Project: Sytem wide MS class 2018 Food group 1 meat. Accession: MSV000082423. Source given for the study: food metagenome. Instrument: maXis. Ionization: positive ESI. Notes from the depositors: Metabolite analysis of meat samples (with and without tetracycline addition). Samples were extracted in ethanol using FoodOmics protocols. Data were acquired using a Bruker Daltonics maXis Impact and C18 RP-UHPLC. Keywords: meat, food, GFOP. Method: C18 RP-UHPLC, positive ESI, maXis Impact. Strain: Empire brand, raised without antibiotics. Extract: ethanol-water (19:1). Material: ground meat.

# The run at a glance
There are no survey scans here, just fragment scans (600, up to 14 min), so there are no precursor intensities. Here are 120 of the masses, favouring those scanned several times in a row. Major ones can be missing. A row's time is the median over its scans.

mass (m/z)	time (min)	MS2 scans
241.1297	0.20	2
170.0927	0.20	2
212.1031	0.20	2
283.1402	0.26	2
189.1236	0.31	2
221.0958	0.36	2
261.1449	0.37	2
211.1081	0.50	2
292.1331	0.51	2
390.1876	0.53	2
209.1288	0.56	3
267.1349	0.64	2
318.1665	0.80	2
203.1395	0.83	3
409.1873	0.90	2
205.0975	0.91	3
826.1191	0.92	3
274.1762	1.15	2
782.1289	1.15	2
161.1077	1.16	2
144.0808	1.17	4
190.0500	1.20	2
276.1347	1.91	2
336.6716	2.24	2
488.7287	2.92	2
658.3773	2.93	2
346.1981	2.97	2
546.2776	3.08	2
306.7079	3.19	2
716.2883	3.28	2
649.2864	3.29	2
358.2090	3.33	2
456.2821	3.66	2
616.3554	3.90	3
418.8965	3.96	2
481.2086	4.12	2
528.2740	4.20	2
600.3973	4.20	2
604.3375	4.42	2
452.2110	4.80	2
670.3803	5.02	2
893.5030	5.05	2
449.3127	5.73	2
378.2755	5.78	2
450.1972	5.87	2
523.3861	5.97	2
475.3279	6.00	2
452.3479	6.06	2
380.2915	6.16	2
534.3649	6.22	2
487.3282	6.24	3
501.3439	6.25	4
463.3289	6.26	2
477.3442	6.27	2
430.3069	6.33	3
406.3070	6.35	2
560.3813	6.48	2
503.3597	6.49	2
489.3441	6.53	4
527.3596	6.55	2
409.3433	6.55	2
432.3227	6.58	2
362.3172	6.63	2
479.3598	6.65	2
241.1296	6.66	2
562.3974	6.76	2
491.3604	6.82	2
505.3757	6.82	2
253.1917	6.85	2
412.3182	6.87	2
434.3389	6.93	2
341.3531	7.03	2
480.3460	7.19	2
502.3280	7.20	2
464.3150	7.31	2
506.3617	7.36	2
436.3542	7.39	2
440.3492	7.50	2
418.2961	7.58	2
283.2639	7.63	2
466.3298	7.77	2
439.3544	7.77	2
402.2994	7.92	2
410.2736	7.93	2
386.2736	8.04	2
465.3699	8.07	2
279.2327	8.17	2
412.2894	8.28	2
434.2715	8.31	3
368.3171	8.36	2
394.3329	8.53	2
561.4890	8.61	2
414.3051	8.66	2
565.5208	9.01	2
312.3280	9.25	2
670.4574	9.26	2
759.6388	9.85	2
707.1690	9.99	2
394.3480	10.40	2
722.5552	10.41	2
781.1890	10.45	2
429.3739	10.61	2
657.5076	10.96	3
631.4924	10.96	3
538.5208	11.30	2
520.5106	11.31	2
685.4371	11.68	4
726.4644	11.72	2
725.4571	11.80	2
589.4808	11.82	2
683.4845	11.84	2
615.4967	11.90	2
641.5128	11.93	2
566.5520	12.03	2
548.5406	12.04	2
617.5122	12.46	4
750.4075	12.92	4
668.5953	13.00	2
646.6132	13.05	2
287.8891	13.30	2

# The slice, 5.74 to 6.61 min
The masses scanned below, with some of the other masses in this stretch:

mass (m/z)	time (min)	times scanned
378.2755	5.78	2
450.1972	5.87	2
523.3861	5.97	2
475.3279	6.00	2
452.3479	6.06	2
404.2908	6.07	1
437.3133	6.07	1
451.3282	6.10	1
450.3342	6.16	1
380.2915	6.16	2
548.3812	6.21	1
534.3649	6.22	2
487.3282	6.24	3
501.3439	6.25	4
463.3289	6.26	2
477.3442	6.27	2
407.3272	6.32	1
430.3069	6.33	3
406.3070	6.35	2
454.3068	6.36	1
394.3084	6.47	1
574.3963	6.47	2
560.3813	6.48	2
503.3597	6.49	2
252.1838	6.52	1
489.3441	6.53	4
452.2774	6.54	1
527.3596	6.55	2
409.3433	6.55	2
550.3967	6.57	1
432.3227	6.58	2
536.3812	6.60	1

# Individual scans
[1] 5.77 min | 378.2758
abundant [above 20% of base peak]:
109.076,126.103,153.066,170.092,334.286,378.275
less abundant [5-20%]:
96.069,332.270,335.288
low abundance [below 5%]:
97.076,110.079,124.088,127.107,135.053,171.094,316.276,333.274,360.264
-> Ion C21H36N3O3+, likely [M+H]+ of C21H35N3O3; structure open. Confidence 0.91. Likely class: Carboxylic acids and derivatives.
Peak formulas, by exact mass: 378.275 = C21H36N3O3+ precursor; 360.264 = C21H34N3O2+ (loss of H2O); 334.286 = C20H36N3O+ (loss of CO2); 332.270 = C20H34N3O+ (loss of CH2O2); 316.276 = C20H34N3+ (loss of CH2O3); 170.092 = C7H12N3O2+; 153.066 = C7H9N2O2+; 126.103 = C6H12N3+; 124.088 = C6H10N3+; 109.076 = C6H9N2+; 97.076 = C5H9N2+

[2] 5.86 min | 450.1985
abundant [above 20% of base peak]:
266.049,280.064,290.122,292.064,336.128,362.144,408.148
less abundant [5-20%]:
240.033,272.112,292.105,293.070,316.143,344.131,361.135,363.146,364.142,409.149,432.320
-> Ion formula probably C23H32NO6S+. Confidence 0.75.
Peak formulas, by exact mass: 408.148 = C20H26NO6S+ (loss of C3H6); 362.144 = C19H24NO4S+ (loss of C4H8O2); 336.128 = C17H22NO4S+; 292.064 = C14H14NO4S+; 290.122 = C16H20NO2S+; 280.064 = C13H14NO4S+; 272.112 = C16H18NOS+; 266.049 = C12H12NO4S+; 240.033 = C10H10NO4S+

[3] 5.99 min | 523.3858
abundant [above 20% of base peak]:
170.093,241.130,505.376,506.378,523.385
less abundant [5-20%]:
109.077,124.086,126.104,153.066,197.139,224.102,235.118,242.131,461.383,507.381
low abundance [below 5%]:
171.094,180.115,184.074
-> Ion C28H51N4O5+, likely [M+H]+ of C28H50N4O5; structure open. Confidence 0.92.
Peak formulas, by exact mass: 523.385 = C28H51N4O5+ precursor; 505.376 = C28H49N4O4+ (loss of H2O); 241.130 = C10H17N4O3+; 197.139 = C9H17N4O+; 170.093 = C7H12N3O2+; 153.066 = C7H9N2O2+; 126.104 = C6H12N3+; 109.077 = C6H9N2+
Structure candidates for C28H50N4O5 [M+H]+, most likely first: CCCCCCC(O)CCCCCCCCCCC(=O)NCCC(=O)NC(Cc1cncn1C)C(=O)O (in silico), p=22%; other, p=78%

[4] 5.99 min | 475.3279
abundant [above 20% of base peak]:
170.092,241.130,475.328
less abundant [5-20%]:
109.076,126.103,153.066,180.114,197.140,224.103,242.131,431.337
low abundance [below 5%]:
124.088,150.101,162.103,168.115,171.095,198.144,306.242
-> Ion formula probably C26H43N4O4+. Confidence 0.60.
Peak formulas, by exact mass: 475.328 = C26H43N4O4+ precursor; 431.337 = C25H43N4O2+ (loss of CO2); 241.130 = C10H17N4O3+; 224.103 = C10H14N3O3+; 197.140 = C9H17N4O+; 180.114 = C9H14N3O+; 170.092 = C7H12N3O2+; 153.066 = C7H9N2O2+; 126.103 = C6H12N3+; 109.076 = C6H9N2+
Structure candidates for C26H42N4O4 [M+H]+, most likely first: CCCC=CCC=CCCCCCCCC(=O)NCCC(=O)NC(Cc1cncn1C)C(=O)O (in silico), p=20%; other, p=80%

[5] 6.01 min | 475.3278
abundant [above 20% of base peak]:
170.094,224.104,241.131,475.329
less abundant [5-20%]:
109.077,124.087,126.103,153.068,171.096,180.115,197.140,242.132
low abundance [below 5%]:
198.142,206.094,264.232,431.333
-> Ion formula probably C26H43N4O4+. Confidence 0.60.
Peak formulas, by exact mass: 475.329 = C26H43N4O4+ precursor; 264.232 = C17H30NO+; 241.131 = C10H17N4O3+; 224.104 = C10H14N3O3+; 206.094 = C10H12N3O2+; 197.140 = C9H17N4O+; 126.103 = C6H12N3+; 124.087 = C6H10N3+; 109.077 = C6H9N2+
Structure candidates for C26H42N4O4 [M+H]+, most likely first: CCCC=CCC=CCCCCCCCC(=O)NCCC(=O)NC(Cc1cncn1C)C(=O)O (in silico), p=20%; other, p=80%

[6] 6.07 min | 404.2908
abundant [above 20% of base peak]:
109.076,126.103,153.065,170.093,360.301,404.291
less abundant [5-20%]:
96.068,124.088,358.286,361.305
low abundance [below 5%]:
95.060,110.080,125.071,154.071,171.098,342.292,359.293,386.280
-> Ion formula probably C23H38N3O3+. Confidence 0.68.
Peak formulas, by exact mass: 404.291 = C23H38N3O3+ precursor; 386.280 = C23H36N3O2+ (loss of H2O); 360.301 = C22H38N3O+ (loss of CO2); 358.286 = C22H36N3O+ (loss of CH2O2); 342.292 = C22H36N3+ (loss of CH2O3); 170.093 = C7H12N3O2+; 153.065 = C7H9N2O2+; 126.103 = C6H12N3+; 125.071 = C6H9N2O+; 109.076 = C6H9N2+; 95.060 = C5H7N2+

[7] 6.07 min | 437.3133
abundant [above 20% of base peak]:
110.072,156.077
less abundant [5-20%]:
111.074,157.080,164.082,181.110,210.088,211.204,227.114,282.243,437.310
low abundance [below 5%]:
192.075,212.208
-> Ion C23H41N4O4+, likely [M+H]+ of C23H40N4O4; structure open. Confidence 0.98. Likely class: Peptidomimetics.
Peak formulas, by exact mass: 437.310 = C23H41N4O4+ precursor; 282.243 = C17H32NO2+; 227.114 = C9H15N4O3+; 210.088 = C9H12N3O3+; 164.082 = C8H10N3O+; 156.077 = C6H10N3O2+; 110.072 = C5H8N3+
Structure candidates for C23H40N4O4 [M+H]+, most likely first: CCCCCCCCCCCCCC(=O)NCCC(=O)NC(Cc1cnc[nH]1)C(=O)O (in silico), p=22%; other, p=78%

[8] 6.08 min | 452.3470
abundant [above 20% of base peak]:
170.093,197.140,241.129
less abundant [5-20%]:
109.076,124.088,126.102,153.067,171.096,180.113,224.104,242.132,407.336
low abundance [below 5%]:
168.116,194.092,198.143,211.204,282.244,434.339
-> Composition C25H46N3O4+; not identified further. A better scan would help confirm this.

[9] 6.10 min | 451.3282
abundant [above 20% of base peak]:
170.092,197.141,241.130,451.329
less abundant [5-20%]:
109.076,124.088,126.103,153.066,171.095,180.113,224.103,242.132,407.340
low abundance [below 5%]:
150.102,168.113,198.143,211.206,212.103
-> Ion C24H43N4O4+, likely [M+H]+ of C24H42N4O4; structure open. Confidence 0.97. Likely class: Carboxylic acids and derivatives.
Peak formulas, by exact mass: 451.329 = C24H43N4O4+ precursor; 407.340 = C23H43N4O2+ (loss of CO2); 241.130 = C10H17N4O3+; 224.103 = C10H14N3O3+; 197.141 = C9H17N4O+; 180.113 = C9H14N3O+; 170.092 = C7H12N3O2+; 153.066 = C7H9N2O2+; 126.103 = C6H12N3+; 124.088 = C6H10N3+; 109.076 = C6H9N2+
Structure candidates for C24H42N4O4 [M+H]+, most likely first: CCCCCCCCCCCCCC(=O)NCCC(=O)NC(Cc1cncn1C)C(=O)O (in silico), p=22%; other, p=78%

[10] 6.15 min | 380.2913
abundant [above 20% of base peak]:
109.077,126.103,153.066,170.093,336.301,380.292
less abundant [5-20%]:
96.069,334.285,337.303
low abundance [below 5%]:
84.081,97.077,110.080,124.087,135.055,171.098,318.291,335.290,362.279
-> Ion C21H38N3O3+, likely [M+H]+ of C21H37N3O3; structure open. Confidence 0.99. Likely class: Carboxylic acids and derivatives.
Peak formulas, by exact mass: 380.292 = C21H38N3O3+ precursor; 336.301 = C20H38N3O+ (loss of CO2); 334.285 = C20H36N3O+ (loss of CH2O2); 170.093 = C7H12N3O2+; 153.066 = C7H9N2O2+; 126.103 = C6H12N3+; 124.087 = C6H10N3+; 109.077 = C6H9N2+; 97.077 = C5H9N2+; 84.081 = C5H10N+
Structure candidates for C21H37N3O3 [M+H]+, most likely first: CCCCCCCCCCCCCC(=O)NC(Cc1cncn1C)C(=O)O (in silico), p=22%; other, p=78%

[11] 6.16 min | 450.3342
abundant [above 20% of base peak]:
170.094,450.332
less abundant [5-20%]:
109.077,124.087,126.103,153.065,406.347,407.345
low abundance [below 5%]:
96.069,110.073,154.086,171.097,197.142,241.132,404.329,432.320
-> Fragments with one fitting formula: 124.087 C6H10N3+, 109.077 C6H9N2+. No confident formula. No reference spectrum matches.

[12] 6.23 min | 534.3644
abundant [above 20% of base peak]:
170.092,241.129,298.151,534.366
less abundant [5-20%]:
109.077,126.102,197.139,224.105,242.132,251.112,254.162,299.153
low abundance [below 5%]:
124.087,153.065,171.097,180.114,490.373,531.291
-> Fragments with one fitting formula: 126.102 C6H12N3+, 124.087 C6H10N3+, 109.077 C6H9N2+. No confident formula. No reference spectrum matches.

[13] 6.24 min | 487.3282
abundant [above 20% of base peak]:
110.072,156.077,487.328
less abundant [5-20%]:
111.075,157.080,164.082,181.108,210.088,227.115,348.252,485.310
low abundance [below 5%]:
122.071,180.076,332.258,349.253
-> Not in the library, but it fragments like *NC(Cc1ncc[nH]1)C(=O)O with * = one 18:3 acyl chain offset by +71.0371 = +C3H5NO. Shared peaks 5, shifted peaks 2. That gives C27H42N4O4 ([M+H]+). Treat the relationship as a lead only.
Peak formulas, by exact mass: 487.328 = C27H43N4O4+ precursor; 227.115 = C9H15N4O3+; 210.088 = C9H12N3O3+; 181.108 = C8H13N4O+; 164.082 = C8H10N3O+; 156.077 = C6H10N3O2+; 110.072 = C5H8N3+

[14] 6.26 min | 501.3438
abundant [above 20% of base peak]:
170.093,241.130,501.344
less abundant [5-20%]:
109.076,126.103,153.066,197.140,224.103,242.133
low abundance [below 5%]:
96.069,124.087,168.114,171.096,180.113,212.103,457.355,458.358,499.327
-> Ion C28H45N4O4+, likely [M+H]+ of C28H44N4O4; structure open. Confidence 0.96.
Peak formulas, by exact mass: 501.344 = C28H45N4O4+ precursor; 457.355 = C27H45N4O2+ (loss of CO2); 241.130 = C10H17N4O3+; 224.103 = C10H14N3O3+; 197.140 = C9H17N4O+; 180.113 = C9H14N3O+; 170.093 = C7H12N3O2+; 153.066 = C7H9N2O2+; 126.103 = C6H12N3+; 124.087 = C6H10N3+; 109.076 = C6H9N2+
Structure candidates for C28H44N4O4 [M+H]+, most likely first: CCC=CCC=CCC=CCCCCCCCC(=O)NCCC(=O)NC(Cc1cncn1C)C(=O)O (in silico), p=23%; other, p=77%

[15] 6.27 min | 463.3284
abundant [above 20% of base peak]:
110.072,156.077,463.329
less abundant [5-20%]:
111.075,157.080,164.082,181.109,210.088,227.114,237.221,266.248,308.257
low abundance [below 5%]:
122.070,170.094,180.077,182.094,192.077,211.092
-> Ion C25H43N4O4+, likely [M+H]+ of C25H42N4O4; structure open. Confidence 0.98. Likely class: Peptidomimetics.
Peak formulas, by exact mass: 463.329 = C25H43N4O4+ precursor; 266.248 = C17H32NO+; 237.221 = C16H29O+; 227.114 = C9H15N4O3+; 210.088 = C9H12N3O3+; 181.109 = C8H13N4O+; 164.082 = C8H10N3O+; 156.077 = C6H10N3O2+; 110.072 = C5H8N3+

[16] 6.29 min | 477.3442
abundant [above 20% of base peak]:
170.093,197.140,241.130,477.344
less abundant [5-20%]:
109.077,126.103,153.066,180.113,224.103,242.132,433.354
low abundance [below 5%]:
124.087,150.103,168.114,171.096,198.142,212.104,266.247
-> Ion C26H45N4O4+, likely [M+H]+ of C26H44N4O4; structure open. Confidence 0.94.
Peak formulas, by exact mass: 477.344 = C26H45N4O4+ precursor; 433.354 = C25H45N4O2+ (loss of CO2); 241.130 = C10H17N4O3+; 224.103 = C10H14N3O3+; 197.140 = C9H17N4O+; 180.113 = C9H14N3O+; 170.093 = C7H12N3O2+; 168.114 = C8H14N3O+; 153.066 = C7H9N2O2+; 126.103 = C6H12N3+; 124.087 = C6H10N3+; 109.077 = C6H9N2+
Structure candidates for C26H44N4O4 [M+H]+, most likely first: CCCCCCC=CCCCCCCCC(=O)NCCC(=O)NC(Cc1cncn1C)C(=O)O (in silico), p=22%; other, p=78%

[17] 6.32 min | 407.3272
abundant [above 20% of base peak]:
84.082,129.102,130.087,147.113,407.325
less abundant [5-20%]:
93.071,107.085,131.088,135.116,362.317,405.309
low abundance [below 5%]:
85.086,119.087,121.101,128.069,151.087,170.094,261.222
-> Ion C24H43N2O3+, likely [M+H]+ of C24H42N2O3; structure open. Confidence 0.95.
Peak formulas, by exact mass: 407.325 = C24H43N2O3+ precursor; 147.113 = C6H15N2O2+; 135.116 = C10H15+; 130.087 = C6H12NO2+; 129.102 = C6H13N2O+; 121.101 = C9H13+; 119.087 = C9H11+; 107.085 = C8H11+; 93.071 = C7H9+; 84.082 = C5H10N+

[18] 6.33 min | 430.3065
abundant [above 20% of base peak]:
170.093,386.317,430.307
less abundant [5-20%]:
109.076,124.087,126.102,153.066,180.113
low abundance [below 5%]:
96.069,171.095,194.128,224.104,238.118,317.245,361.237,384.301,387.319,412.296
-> Ion C25H40N3O3+, likely [M+H]+ of C25H39N3O3; structure open. Confidence 0.95. Likely class: Carboxylic acids and derivatives.
Peak formulas, by exact mass: 430.307 = C25H40N3O3+ precursor; 412.296 = C25H38N3O2+ (loss of H2O); 386.317 = C24H40N3O+ (loss of CO2); 384.301 = C24H38N3O+ (loss of CH2O2); 361.237 = C20H31N3O3+•; 224.104 = C10H14N3O3+; 194.128 = C10H16N3O+; 180.113 = C9H14N3O+; 170.093 = C7H12N3O2+; 153.066 = C7H9N2O2+; 126.102 = C6H12N3+; 124.087 = C6H10N3+; 109.076 = C6H9N2+

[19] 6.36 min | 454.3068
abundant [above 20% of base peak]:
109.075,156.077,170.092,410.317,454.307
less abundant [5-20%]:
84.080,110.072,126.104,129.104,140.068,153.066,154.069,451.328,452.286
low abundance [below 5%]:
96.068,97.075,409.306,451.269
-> Losses from the precursor: CO2 to 410.317. Fragments with one fitting formula: 156.077 C6H10N3O2+. No confident formula. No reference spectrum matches.

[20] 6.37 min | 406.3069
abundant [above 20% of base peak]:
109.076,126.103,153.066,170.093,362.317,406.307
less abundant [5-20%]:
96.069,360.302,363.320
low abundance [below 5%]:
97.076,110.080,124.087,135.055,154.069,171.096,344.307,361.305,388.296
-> Ion C23H40N3O3+, likely [M+H]+ of C23H39N3O3; structure open. Confidence 0.97. Likely class: Carboxylic acids and derivatives.
Peak formulas, by exact mass: 406.307 = C23H40N3O3+ precursor; 388.296 = C23H38N3O2+ (loss of H2O); 362.317 = C22H40N3O+ (loss of CO2); 360.302 = C22H38N3O+ (loss of CH2O2); 344.307 = C22H38N3+ (loss of CH2O3); 170.093 = C7H12N3O2+; 153.066 = C7H9N2O2+; 135.055 = C7H7N2O+; 126.103 = C6H12N3+; 124.087 = C6H10N3+; 109.076 = C6H9N2+; 97.076 = C5H9N2+

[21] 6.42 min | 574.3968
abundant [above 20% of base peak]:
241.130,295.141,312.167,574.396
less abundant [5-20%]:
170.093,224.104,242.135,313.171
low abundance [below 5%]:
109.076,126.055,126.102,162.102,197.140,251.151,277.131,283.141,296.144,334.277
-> Ion C31H52N5O5+, likely [M+H]+ of C31H51N5O5; structure open. Confidence 0.90. Likely class: Carboxylic acids and derivatives.
Peak formulas, by exact mass: 574.396 = C31H52N5O5+ precursor; 312.167 = C13H22N5O4+; 295.141 = C13H19N4O4+; 283.141 = C12H19N4O4+; 277.131 = C13H17N4O3+; 251.151 = C12H19N4O2+; 241.130 = C10H17N4O3+; 224.104 = C10H14N3O3+; 197.140 = C9H17N4O+; 170.093 = C7H12N3O2+; 126.055 = C6H8NO2+; 109.076 = C6H9N2+
Structure candidates for C31H51N5O5 [M+H]+, most likely first: CCCCCC=CCC=CCCCCCCCC(=O)NCCC(=O)NCCC(=O)NC(Cc1cncn1C)C(=O)O (in silico), p=21%; other, p=79%

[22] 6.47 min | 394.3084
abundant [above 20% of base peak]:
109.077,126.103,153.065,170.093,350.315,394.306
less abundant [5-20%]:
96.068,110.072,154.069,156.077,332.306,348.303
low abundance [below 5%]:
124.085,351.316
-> Ion C22H40N3O3+, likely [M+H]+ of C22H39N3O3; structure open. Confidence 0.95. Likely class: Carboxylic acids and derivatives.
Peak formulas, by exact mass: 394.306 = C22H40N3O3+ precursor; 348.303 = C21H38N3O+ (loss of CH2O2); 332.306 = C21H38N3+ (loss of CH2O3); 170.093 = C7H12N3O2+; 156.077 = C6H10N3O2+; 153.065 = C7H9N2O2+; 126.103 = C6H12N3+; 110.072 = C5H8N3+; 109.077 = C6H9N2+
Structure candidates for C22H39N3O3 [M+H]+, most likely first: CCCCCCCCCCCCCCC(=O)NC(Cc1cncn1C)C(=O)O (in silico), p=24%; other, p=76%

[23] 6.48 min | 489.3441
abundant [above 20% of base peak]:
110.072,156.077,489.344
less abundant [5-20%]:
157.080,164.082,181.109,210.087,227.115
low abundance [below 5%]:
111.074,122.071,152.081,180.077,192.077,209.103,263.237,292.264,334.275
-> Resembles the [M+H]+ spectrum of *NC(Cc1ncc[nH]1)C(=O)O with * = one 18:2 acyl chain (m/z 418.3064); the precursor differs by +C3H5NO. 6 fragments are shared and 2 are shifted. Likely C27H44N4O4, observed as [M+H]+. The formula is firmer than the structure.
Peak formulas, by exact mass: 489.344 = C27H45N4O4+ precursor; 227.115 = C9H15N4O3+; 181.109 = C8H13N4O+; 164.082 = C8H10N3O+; 156.077 = C6H10N3O2+; 110.072 = C5H8N3+

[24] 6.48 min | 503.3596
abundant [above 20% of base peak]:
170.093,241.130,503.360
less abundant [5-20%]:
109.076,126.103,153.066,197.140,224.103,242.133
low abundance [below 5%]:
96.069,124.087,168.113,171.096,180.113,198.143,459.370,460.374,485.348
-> Ion C28H47N4O4+, likely [M+H]+ of C28H46N4O4; structure open. Confidence 0.94.
Peak formulas, by exact mass: 503.360 = C28H47N4O4+ precursor; 459.370 = C27H47N4O2+ (loss of CO2); 241.130 = C10H17N4O3+; 224.103 = C10H14N3O3+; 197.140 = C9H17N4O+; 180.113 = C9H14N3O+; 170.093 = C7H12N3O2+; 153.066 = C7H9N2O2+; 126.103 = C6H12N3+; 109.076 = C6H9N2+
Structure candidates for C28H46N4O4 [M+H]+, most likely first: CCCCCC=CCC=CCCCCCCCC(=O)NCCC(=O)NC(Cc1cncn1C)C(=O)O (in silico), p=22%; other, p=78%

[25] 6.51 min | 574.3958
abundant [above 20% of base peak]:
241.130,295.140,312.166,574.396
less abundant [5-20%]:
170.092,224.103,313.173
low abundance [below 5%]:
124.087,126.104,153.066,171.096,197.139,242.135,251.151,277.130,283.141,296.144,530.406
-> Ion C31H52N5O5+, likely [M+H]+ of C31H51N5O5; structure open. Confidence 0.90. Likely class: Carboxylic acids and derivatives.
Peak formulas, by exact mass: 574.396 = C31H52N5O5+ precursor; 530.406 = C30H52N5O3+ (loss of CO2); 312.166 = C13H22N5O4+; 295.140 = C13H19N4O4+; 283.141 = C12H19N4O4+; 277.130 = C13H17N4O3+; 251.151 = C12H19N4O2+; 241.130 = C10H17N4O3+; 224.103 = C10H14N3O3+; 170.092 = C7H12N3O2+; 153.066 = C7H9N2O2+; 126.104 = C6H12N3+; 124.087 = C6H10N3+
Structure candidates for C31H51N5O5 [M+H]+, most likely first: CCCCCC=CCC=CCCCCCCCC(=O)NCCC(=O)NCCC(=O)NC(Cc1cncn1C)C(=O)O (in silico), p=21%; other, p=79%

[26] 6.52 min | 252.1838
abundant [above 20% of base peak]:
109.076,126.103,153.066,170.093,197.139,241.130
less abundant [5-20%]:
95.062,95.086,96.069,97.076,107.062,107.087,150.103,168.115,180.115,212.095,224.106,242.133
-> Fragments with one fitting formula: 150.103 C8H12N3+, 126.103 C6H12N3+, 109.076 C6H9N2+, 97.076 C5H9N2+. No confident formula. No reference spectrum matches.

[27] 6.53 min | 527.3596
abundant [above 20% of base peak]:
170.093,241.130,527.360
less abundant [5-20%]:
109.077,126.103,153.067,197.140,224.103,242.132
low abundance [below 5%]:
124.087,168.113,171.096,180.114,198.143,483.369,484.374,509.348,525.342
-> Ion C30H47N4O4+, likely [M+H]+ of C30H46N4O4; structure open. Confidence 0.92. Likely class: Peptidomimetics.
Peak formulas, by exact mass: 527.360 = C30H47N4O4+ precursor; 483.369 = C29H47N4O2+ (loss of CO2); 241.130 = C10H17N4O3+; 224.103 = C10H14N3O3+; 197.140 = C9H17N4O+; 180.114 = C9H14N3O+; 170.093 = C7H12N3O2+; 153.067 = C7H9N2O2+; 126.103 = C6H12N3+; 124.087 = C6H10N3+; 109.077 = C6H9N2+
Structure candidates for C30H46N4O4 [M+H]+, most likely first: CCCCCC=CCC=CCC=CCC=CCCCC(=O)NCCC(=O)NC(Cc1cncn1C)C(=O)O (in silico), p=19%; other, p=81%

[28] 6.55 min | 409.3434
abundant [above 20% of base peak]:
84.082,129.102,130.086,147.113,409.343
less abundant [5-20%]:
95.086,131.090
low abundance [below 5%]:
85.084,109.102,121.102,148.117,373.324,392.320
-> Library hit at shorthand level: FA 18:2 amide of lysine | C24H44N2O3 | [M+H]+. Class: N-acyl amide.
Peak formulas, by exact mass: 409.343 = C24H45N2O3+ precursor; 147.113 = C6H15N2O2+; 130.086 = C6H12NO2+; 129.102 = C6H13N2O+; 121.102 = C9H13+; 109.102 = C8H13+; 95.086 = C7H11+; 84.082 = C5H10N+

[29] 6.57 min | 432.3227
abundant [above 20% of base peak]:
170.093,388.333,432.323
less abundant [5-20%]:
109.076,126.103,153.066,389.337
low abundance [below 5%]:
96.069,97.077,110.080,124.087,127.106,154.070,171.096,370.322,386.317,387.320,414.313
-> Ion C25H42N3O3+, likely [M+H]+ of C25H41N3O3; structure open. Confidence 0.98. Likely class: Carboxylic acids and derivatives.
Peak formulas, by exact mass: 432.323 = C25H42N3O3+ precursor; 414.313 = C25H40N3O2+ (loss of H2O); 388.333 = C24H42N3O+ (loss of CO2); 386.317 = C24H40N3O+ (loss of CH2O2); 370.322 = C24H40N3+ (loss of CH2O3); 170.093 = C7H12N3O2+; 153.066 = C7H9N2O2+; 126.103 = C6H12N3+; 124.087 = C6H10N3+; 109.076 = C6H9N2+; 97.077 = C5H9N2+

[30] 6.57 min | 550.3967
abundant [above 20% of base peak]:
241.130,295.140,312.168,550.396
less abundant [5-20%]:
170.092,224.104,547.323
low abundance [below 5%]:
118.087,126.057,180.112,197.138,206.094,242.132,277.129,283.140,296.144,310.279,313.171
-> Ion C29H52N5O5+, likely [M+H]+ of C29H51N5O5; structure open. Confidence 0.97. Likely class: Carboxylic acids and derivatives.
Peak formulas, by exact mass: 550.396 = C29H52N5O5+ precursor; 312.168 = C13H22N5O4+; 295.140 = C13H19N4O4+; 283.140 = C12H19N4O4+; 241.130 = C10H17N4O3+; 224.104 = C10H14N3O3+; 206.094 = C10H12N3O2+; 170.092 = C7H12N3O2+; 118.087 = C5H12NO2+
Structure candidates for C29H51N5O5 [M+H]+, most likely first: CCCCCCCCCCCCCCCC(=O)NCCC(=O)NCCC(=O)NC(Cc1cncn1C)C(=O)O (in silico), p=21%; other, p=79%

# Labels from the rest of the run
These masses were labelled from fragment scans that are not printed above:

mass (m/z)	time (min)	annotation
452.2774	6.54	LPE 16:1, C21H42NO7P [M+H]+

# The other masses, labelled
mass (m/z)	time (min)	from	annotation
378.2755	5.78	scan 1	probably C21H35N3O3 [M+H]+
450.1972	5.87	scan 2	tentatively C23H32NO6S+
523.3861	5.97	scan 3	probably C28H50N4O5 [M+H]+
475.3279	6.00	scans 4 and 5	tentatively C26H43N4O4+
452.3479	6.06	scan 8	probably C25H46N3O4+
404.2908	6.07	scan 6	tentatively C23H38N3O3+
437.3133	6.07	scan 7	probably C23H40N4O4 [M+H]+
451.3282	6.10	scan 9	probably C24H42N4O4 [M+H]+
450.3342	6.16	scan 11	not assigned
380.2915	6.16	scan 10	probably C21H37N3O3 [M+H]+
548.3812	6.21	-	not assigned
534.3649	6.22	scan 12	not assigned
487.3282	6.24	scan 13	probably C27H42N4O4 [M+H]+
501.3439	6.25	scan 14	probably C28H44N4O4 [M+H]+
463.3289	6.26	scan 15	probably C25H42N4O4 [M+H]+
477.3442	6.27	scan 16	probably C26H44N4O4 [M+H]+
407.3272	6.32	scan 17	probably C24H42N2O3 [M+H]+
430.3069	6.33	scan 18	probably C25H39N3O3 [M+H]+
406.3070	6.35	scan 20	probably C23H39N3O3 [M+H]+
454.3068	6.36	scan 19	not assigned
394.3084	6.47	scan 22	probably C22H39N3O3 [M+H]+
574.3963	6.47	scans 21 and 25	probably C31H51N5O5 [M+H]+
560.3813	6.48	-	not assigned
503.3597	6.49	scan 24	probably C28H46N4O4 [M+H]+
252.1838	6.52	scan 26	not assigned
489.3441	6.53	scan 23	probably C27H44N4O4 [M+H]+
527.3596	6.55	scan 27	probably C30H46N4O4 [M+H]+
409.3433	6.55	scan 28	putatively FA 18:2 amide of lysine, C24H44N2O3 [M+H]+
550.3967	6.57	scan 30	probably C29H51N5O5 [M+H]+
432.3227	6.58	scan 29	probably C25H41N3O3 [M+H]+
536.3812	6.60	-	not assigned